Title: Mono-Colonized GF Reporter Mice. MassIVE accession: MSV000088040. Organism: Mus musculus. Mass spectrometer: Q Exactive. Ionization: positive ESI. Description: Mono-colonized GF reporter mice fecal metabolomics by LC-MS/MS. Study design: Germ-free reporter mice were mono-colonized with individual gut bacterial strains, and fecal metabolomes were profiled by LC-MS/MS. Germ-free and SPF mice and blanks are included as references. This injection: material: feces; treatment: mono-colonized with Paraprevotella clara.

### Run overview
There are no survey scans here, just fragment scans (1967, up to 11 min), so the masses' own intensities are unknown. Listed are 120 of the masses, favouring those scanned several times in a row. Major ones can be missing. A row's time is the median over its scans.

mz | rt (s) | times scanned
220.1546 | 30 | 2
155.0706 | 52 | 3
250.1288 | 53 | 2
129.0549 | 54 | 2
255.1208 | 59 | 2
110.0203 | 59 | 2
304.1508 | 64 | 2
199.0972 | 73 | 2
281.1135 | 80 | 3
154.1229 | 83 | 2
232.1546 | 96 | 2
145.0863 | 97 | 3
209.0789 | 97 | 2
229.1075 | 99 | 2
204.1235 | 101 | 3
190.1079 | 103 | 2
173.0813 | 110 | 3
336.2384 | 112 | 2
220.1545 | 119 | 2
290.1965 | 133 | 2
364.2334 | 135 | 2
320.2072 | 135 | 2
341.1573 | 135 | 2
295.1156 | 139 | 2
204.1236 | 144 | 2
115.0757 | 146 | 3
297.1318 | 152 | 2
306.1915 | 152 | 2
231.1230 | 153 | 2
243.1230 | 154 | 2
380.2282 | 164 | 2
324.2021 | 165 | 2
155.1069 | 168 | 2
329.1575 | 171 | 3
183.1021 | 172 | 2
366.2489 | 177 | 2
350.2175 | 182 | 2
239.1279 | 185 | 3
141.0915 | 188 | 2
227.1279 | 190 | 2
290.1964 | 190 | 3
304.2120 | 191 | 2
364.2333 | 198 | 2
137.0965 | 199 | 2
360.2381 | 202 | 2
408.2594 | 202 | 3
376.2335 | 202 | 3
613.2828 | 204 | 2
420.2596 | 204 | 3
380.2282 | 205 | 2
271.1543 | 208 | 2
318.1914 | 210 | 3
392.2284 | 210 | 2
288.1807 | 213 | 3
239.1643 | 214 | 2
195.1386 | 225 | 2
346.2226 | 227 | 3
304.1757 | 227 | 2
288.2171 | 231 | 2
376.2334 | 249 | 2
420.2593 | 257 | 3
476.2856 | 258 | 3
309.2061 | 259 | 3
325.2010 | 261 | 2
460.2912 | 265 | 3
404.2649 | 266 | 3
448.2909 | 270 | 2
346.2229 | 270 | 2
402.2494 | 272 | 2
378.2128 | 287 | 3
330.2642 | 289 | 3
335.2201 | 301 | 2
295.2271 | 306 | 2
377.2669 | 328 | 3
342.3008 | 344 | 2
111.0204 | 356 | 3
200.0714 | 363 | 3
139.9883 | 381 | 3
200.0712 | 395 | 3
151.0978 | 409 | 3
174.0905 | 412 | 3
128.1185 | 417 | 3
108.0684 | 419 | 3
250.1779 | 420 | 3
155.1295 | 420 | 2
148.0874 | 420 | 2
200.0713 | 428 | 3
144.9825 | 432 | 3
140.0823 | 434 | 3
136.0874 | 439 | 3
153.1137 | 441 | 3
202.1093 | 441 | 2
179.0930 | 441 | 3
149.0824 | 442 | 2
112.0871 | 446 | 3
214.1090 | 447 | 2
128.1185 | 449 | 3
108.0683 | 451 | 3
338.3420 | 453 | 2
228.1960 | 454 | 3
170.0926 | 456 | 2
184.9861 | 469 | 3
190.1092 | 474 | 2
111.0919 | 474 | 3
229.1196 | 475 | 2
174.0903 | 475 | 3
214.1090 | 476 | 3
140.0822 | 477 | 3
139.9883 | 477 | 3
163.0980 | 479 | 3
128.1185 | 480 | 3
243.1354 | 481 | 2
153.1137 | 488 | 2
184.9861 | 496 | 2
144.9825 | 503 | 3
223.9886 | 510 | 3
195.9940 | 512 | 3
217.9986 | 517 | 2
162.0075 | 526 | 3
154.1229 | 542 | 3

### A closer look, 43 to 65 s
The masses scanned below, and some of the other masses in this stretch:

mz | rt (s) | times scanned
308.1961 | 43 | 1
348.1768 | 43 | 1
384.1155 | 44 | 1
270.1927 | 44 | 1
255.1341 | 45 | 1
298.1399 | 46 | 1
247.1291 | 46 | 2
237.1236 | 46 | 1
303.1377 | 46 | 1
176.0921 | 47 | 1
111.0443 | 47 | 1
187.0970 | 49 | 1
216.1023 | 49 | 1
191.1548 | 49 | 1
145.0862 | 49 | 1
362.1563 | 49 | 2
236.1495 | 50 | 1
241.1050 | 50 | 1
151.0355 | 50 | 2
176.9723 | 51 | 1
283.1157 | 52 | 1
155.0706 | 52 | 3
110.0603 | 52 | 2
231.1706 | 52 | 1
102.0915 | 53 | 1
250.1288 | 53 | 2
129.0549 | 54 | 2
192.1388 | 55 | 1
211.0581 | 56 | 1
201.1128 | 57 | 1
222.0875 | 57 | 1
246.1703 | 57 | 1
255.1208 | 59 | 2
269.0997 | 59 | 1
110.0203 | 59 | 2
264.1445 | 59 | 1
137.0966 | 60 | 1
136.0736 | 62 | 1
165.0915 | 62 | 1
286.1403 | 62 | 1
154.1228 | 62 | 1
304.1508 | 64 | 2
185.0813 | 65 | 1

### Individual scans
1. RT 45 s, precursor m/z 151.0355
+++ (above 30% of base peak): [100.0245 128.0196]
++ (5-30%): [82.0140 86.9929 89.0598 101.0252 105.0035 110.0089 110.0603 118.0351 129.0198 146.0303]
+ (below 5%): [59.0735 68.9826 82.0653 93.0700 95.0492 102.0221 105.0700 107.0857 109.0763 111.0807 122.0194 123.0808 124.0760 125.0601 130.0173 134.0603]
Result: Probably not a sample metabolite as such: magnesium adduct ion, MgC5H7N2O2+.

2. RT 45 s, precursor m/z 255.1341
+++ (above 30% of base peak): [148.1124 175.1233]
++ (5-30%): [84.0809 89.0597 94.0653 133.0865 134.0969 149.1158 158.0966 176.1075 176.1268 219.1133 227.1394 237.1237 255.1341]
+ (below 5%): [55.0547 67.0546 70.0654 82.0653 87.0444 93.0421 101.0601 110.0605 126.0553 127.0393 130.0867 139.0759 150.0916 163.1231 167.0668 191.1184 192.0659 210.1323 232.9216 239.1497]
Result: Tentatively pyrraline, NC(CCCCn1c(C=O)ccc1CO)C(=O)O (C12H18N2O4, [M+H]+). Class: Carboxylic acids and derivatives.
Fragment ions: 70.0654: C4H8N+; 84.0809: C5H10N+; 89.0597: C4H9O2+; 94.0653: C6H8N+; 133.0865: C6H13O3+; 134.0969: C9H12N+; 148.1124: C10H14N+; 158.0966: C11H12N+; 175.1233: C11H15N2+ (loss of CH4O4); 176.1075: C11H14NO+ (loss of CH5NO3); 191.1184: C11H15N2O+ (loss of CH2O2 + H2O); 219.1133: C12H15N2O2+ (loss of 2 H2O); 227.1394: C11H19N2O3+ (loss of CO); 237.1237: C12H17N2O3+ (loss of H2O); 255.1341: C12H19N2O4+ (precursor)
Chance of each structure for C12H18N2O4 [M+H]+: pyrraline, NC(CCCCn1c(C=O)ccc1CO)C(=O)O 68%; NC(CCCCc1cc(CO)[nH]c1C=O)C(=O)O 4%; none of these 28%

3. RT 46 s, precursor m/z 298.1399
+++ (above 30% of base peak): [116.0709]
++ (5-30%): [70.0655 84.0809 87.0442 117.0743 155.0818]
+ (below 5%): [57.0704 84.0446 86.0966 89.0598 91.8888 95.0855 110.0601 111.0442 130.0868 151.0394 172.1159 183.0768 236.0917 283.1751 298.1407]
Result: Ion C13H20N3O5+, likely [M+H]+ of C13H19N3O5; structure open.
Fragment ions: 70.0655: C4H8N+; 84.0809: C5H10N+; 87.0442: C4H7O2+; 116.0709: C5H10NO2+; 155.0818: C7H11N2O2+; 298.1407: C13H20N3O5+ (precursor)
Chance of each structure for C13H19N3O5 [M+H]+: CC(NC(=O)C1CCC(=O)N1)C(=O)N1CCCC1C(=O)O (in silico) 22%; none of these 78%

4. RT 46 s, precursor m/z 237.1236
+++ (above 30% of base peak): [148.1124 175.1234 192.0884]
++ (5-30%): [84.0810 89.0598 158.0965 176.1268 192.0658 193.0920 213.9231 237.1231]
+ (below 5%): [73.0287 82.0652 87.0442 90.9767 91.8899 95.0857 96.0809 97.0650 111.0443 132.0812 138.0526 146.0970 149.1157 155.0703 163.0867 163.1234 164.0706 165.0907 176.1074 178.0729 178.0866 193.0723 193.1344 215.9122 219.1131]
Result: Appears at about the same time as scan 2, and the two masses fit one molecule, C12H18N2O4, as [M+H]+ there and [M+H-H2O]+ here. So this ion is probably C12H17N2O3+.

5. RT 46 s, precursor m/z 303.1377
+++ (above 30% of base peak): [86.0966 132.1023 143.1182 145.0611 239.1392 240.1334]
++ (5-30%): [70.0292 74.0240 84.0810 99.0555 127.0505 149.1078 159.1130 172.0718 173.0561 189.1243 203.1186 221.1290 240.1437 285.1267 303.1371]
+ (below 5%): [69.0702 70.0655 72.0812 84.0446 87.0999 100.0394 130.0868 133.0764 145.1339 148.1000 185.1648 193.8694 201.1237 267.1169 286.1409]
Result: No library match. Tentative formulas, best first: C13H23N2O4S+, score 0.85. If right, neutral C13H22N2O4S, [M+H]+. If C13H23N2O4S+: fragments: 285.1267 C13H21N2O3S+, 239.1392 C12H19N2O3+, 221.1290 C12H17N2O2+, 203.1186 C12H15N2O+, 189.1243 C8H17N2O3+, 173.0561 C6H9N2O4+, 159.1130 C7H15N2O2+, 149.1078 C9H13N2+, 145.0611 C5H9N2O3+, 143.1182 C7H15N2O+, 133.0764 C8H9N2+, 132.1023 C6H14NO2+, 130.0868 C6H12NO2+, 127.0505 C5H7N2O2+, 99.0555 C4H7N2O+, 86.0966 C5H12N+, 84.0810 C5H10N+, 74.0240 C2H4NO2+, 72.0812 C4H10N+, 70.0292 C3H4NO+, 69.0702 C5H9+. Losses from the precursor: H2O to 285.1267.

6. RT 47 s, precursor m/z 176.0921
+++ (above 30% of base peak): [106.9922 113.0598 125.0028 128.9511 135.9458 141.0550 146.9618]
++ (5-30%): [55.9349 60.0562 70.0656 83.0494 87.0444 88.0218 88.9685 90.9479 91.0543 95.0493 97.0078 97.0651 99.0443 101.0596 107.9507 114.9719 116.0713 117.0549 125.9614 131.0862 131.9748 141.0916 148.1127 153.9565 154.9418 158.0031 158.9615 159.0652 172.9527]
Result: Ion C7H14NO4+, likely [M+NH4]+ of C7H10O4; structure open. Some main peaks are unassigned, so the spectrum may be mixed.

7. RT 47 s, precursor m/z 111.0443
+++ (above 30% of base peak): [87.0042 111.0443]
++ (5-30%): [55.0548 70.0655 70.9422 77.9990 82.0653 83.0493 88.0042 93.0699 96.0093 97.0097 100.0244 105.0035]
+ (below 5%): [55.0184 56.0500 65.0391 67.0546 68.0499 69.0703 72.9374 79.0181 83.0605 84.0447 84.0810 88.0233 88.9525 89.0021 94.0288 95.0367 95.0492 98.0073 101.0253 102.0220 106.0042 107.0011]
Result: Ion C6H7O2+, likely [M+H]+ of C6H6O2; structure open.

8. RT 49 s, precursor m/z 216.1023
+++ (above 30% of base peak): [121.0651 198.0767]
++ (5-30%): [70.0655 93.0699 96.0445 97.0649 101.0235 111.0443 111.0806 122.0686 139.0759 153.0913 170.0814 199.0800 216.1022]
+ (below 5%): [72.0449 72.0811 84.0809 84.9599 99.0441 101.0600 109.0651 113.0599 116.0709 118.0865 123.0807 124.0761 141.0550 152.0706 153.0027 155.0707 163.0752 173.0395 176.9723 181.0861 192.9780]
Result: Ion formula probably C13H14NO2+.
Fragment ions: 70.0655: C4H8N+; 93.0699: C7H9+; 96.0445: C5H6NO+; 97.0649: C6H9O+; 109.0651: C7H9O+; 111.0443: C6H7O2+; 111.0806: C7H11O+; 116.0709: C5H10NO2+; 121.0651: C8H9O+ (loss of C5H5NO); 139.0759: C8H11O2+ (loss of C5H3N); 216.1022: C13H14NO2+ (precursor)

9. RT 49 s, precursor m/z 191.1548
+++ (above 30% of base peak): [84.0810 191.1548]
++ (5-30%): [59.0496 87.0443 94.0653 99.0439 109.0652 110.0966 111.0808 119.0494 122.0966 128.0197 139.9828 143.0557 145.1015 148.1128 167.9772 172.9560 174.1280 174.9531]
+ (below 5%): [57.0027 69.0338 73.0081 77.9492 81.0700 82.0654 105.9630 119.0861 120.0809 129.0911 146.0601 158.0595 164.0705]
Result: Ion C12H19N2+, likely [M+H]+ of C12H18N2; structure open.
Fragment ions: 81.0700: C6H9+; 82.0654: C5H8N+; 84.0810: C5H10N+; 94.0653: C6H8N+ (loss of C6H11N); 110.0966: C7H12N+ (loss of C5H7N); 119.0861: C9H11+ (loss of C3H8N2); 120.0809: C8H10N+ (loss of C4H9N); 122.0966: C8H12N+ (loss of C4H7N); 145.1015: C11H13+ (loss of CH6N2); 148.1128: C10H14N+ (loss of C2H5N); 174.1280: C12H16N+ (loss of NH3); 191.1548: C12H19N2+ (precursor)

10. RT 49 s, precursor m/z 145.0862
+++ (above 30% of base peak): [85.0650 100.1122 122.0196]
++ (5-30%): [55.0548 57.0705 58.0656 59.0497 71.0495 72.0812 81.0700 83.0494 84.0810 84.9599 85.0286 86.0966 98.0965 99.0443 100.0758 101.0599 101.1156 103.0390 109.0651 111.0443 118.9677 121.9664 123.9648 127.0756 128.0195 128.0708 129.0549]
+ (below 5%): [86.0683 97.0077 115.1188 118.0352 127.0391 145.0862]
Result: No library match. No confident formula. Losses from the precursor: H2O to 127.0756, C2H4O2 to 85.0650, CH2O2 + H2O to 81.0700. By mass alone: 129.0549 C6H9O3+, 127.0756 C7H11O2+, 103.0390 C4H7O3+, 101.0599 C5H9O2+, 100.0758 C5H10NO+, 99.0443 C5H7O2+, 85.0650 C5H9O+, 85.0286 C4H5O2+, 84.0810 C5H10N+, 83.0494 C5H7O+, 81.0700 C6H9+, 72.0812 C4H10N+, 71.0495 C4H7O+, 59.0497 C3H7O+, 57.0705 C4H9+, 55.0548 C4H7+.

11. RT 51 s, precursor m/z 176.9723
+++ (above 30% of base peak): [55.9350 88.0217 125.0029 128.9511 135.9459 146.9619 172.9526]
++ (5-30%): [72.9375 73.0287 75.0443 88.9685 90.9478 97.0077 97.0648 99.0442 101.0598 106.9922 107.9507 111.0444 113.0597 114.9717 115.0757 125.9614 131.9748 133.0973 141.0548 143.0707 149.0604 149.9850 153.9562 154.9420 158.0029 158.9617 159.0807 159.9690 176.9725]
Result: Likely inorganic or metal-containing ion.

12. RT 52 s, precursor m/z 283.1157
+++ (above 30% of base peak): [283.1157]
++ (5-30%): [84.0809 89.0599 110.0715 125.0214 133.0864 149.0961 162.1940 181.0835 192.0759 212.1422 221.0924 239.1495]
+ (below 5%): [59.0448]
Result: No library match. Tentative formulas, best first: C10H15N6O4+, score 0.30. By mass alone: 133.0864 C6H13O3+, 110.0715 C5H8N3+, 89.0599 C4H9O2+, 84.0809 C5H10N+.

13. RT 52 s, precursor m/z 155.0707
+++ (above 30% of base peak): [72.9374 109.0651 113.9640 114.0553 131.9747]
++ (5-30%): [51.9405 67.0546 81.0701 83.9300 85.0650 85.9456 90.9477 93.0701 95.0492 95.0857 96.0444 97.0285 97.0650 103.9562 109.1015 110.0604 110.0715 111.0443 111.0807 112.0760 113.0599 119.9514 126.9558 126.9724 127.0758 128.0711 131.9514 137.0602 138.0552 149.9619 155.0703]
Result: Ion formula probably C8H11O3+.

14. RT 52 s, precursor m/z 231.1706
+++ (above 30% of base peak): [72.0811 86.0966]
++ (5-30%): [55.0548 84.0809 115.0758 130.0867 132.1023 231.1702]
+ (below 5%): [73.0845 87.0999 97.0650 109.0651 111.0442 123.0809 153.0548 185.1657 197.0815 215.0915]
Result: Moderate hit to ValylIsoleucine, C(=O)(O)C(NC(=O)C(N)C(C)C)C(C)CC; C11H22N2O3 as [M+H]+. The formula is firmer than the structure. (Organic acids and derivatives / Carboxylic acids and derivatives).
Fragment ions: 55.0548: C4H7+; 72.0811: C4H10N+; 84.0809: C5H10N+; 86.0966: C5H12N+; 132.1023: C6H14NO2+ (loss of C5H9NO); 185.1657: C10H21N2O+ (loss of CH2O2); 231.1702: C11H23N2O3+ (precursor)

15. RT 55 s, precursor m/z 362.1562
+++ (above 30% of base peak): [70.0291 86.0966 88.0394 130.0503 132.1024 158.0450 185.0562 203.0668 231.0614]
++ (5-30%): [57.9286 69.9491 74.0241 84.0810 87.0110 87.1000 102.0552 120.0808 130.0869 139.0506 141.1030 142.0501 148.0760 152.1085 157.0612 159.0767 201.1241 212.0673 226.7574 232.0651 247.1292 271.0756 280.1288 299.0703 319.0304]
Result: Ion C14H24N3O8+, likely [M+H]+ of C14H23N3O8; structure open. Class: Polypeptides.
Fragment ions: 70.0291: C3H4NO+; 74.0241: C2H4NO2+; 84.0810: C5H10N+; 86.0966: C5H12N+; 88.0394: C3H6NO2+; 102.0552: C4H8NO2+; 120.0808: C8H10N+; 130.0503: C5H8NO3+; 130.0869: C6H12NO2+; 132.1024: C6H14NO2+; 139.0506: C6H7N2O2+; 141.1030: C7H13N2O+; 142.0501: C6H8NO3+; 148.0760: C9H10NO+; 157.0612: C6H9N2O3+; 158.0450: C6H8NO4+; 159.0767: C6H11N2O3+; 185.0562: C7H9N2O4+; 201.1241: C9H17N2O3+; 203.0668: C7H11N2O5+; 212.0673: C8H10N3O4+; 231.0614: C8H11N2O6+; 247.1292: C10H19N2O5+; 280.1288: C13H18N3O4+
Chance of each structure for C14H23N3O8 [M+H]+: Asp-Asp-Ile, CCC(C)C(NC(=O)C(CC(=O)O)NC(=O)C(N)CC(=O)O)C(=O)O 15%; Asp-Asp-Leu, CC(C)CC(NC(=O)C(CC(=O)O)NC(=O)C(N)CC(=O)O)C(=O)O 14%; none of these 71%

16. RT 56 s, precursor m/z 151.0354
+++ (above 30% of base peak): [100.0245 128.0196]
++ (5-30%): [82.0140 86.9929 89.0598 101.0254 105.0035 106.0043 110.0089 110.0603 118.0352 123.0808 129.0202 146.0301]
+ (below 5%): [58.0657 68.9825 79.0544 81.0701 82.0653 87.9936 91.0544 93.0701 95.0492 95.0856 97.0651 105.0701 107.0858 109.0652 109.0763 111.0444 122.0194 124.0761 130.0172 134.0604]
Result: Probably not a sample metabolite as such: magnesium adduct ion, MgC5H7N2O2+.

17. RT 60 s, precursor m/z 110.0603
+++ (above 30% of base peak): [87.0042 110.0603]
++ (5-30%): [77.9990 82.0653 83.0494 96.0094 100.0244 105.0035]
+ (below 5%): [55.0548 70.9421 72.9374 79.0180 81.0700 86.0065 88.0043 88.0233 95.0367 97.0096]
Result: Composition C6H8NO+; not identified further. A better scan would help confirm this. Some main peaks are unassigned, so the spectrum may be mixed.

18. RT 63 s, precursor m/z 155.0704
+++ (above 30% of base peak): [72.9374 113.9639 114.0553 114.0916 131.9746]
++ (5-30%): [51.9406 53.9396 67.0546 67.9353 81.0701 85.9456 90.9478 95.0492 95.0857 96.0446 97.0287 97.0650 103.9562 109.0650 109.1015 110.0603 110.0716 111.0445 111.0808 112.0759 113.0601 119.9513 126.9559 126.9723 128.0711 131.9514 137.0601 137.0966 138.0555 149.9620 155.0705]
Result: Ion formula probably C8H11O3+. Some main peaks are unassigned, so the spectrum may be mixed.

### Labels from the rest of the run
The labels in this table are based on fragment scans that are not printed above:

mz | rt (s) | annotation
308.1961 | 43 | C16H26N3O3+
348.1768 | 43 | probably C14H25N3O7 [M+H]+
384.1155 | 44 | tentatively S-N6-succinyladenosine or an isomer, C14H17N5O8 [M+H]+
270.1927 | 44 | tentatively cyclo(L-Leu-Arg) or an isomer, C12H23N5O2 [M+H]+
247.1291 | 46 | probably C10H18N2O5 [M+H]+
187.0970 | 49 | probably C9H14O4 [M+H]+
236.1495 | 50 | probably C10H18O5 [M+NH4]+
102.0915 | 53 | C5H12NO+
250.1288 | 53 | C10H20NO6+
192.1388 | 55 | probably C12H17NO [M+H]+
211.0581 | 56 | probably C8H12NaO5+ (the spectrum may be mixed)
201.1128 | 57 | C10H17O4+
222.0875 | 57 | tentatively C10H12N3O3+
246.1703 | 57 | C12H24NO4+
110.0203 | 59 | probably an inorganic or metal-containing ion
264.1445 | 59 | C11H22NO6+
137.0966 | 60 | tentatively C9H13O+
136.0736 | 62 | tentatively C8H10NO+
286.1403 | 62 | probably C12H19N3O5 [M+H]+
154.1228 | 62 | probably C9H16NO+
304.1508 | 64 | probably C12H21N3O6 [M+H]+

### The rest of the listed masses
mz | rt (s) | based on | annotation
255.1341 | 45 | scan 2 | tentatively pyrraline, C12H18N2O4 [M+H]+
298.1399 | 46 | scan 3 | probably C13H19N3O5 [M+H]+
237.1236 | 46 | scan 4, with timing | probably [M+H-H2O]+ of the molecule that gives 255.1341 (tentatively pyrraline)
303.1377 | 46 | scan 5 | not assigned
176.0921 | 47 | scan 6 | probably C7H10O4 [M+NH4]+ (the spectrum may be mixed)
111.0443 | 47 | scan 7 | probably C6H6O2 [M+H]+
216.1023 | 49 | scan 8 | tentatively C13H14NO2+
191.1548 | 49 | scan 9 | probably C12H18N2 [M+H]+
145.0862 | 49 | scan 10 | not assigned
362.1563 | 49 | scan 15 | probably C14H23N3O8 [M+H]+
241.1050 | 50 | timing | probably [M+Na]+ of the molecule that gives 236.1495 (C10H18O5)
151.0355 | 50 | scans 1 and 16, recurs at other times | probably a magnesium adduct ion (perhaps background, or a peak's tail)
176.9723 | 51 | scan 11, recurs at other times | probably an inorganic or metal-containing ion (perhaps background, or a peak's tail)
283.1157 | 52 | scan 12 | not assigned
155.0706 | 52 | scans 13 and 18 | tentatively C8H11O3+
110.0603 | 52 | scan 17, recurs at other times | probably C6H8NO+ (the spectrum may be mixed) (perhaps background, or a peak's tail)
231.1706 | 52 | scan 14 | tentatively ValylIsoleucine or an isomer, C11H22N2O3 [M+H]+
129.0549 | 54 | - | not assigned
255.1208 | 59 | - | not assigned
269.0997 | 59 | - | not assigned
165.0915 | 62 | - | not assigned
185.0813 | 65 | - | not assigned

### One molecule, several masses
- At 45 s, 2 masses probably come from one molecule, tentatively pyrraline (C12H18N2O4): 255.1341 [M+H]+ and 237.1236 [M+H-H2O]+.
- At 50 s, 2 masses probably come from one molecule, C10H18O5: 236.1495 [M+NH4]+ and 241.1050 [M+Na]+.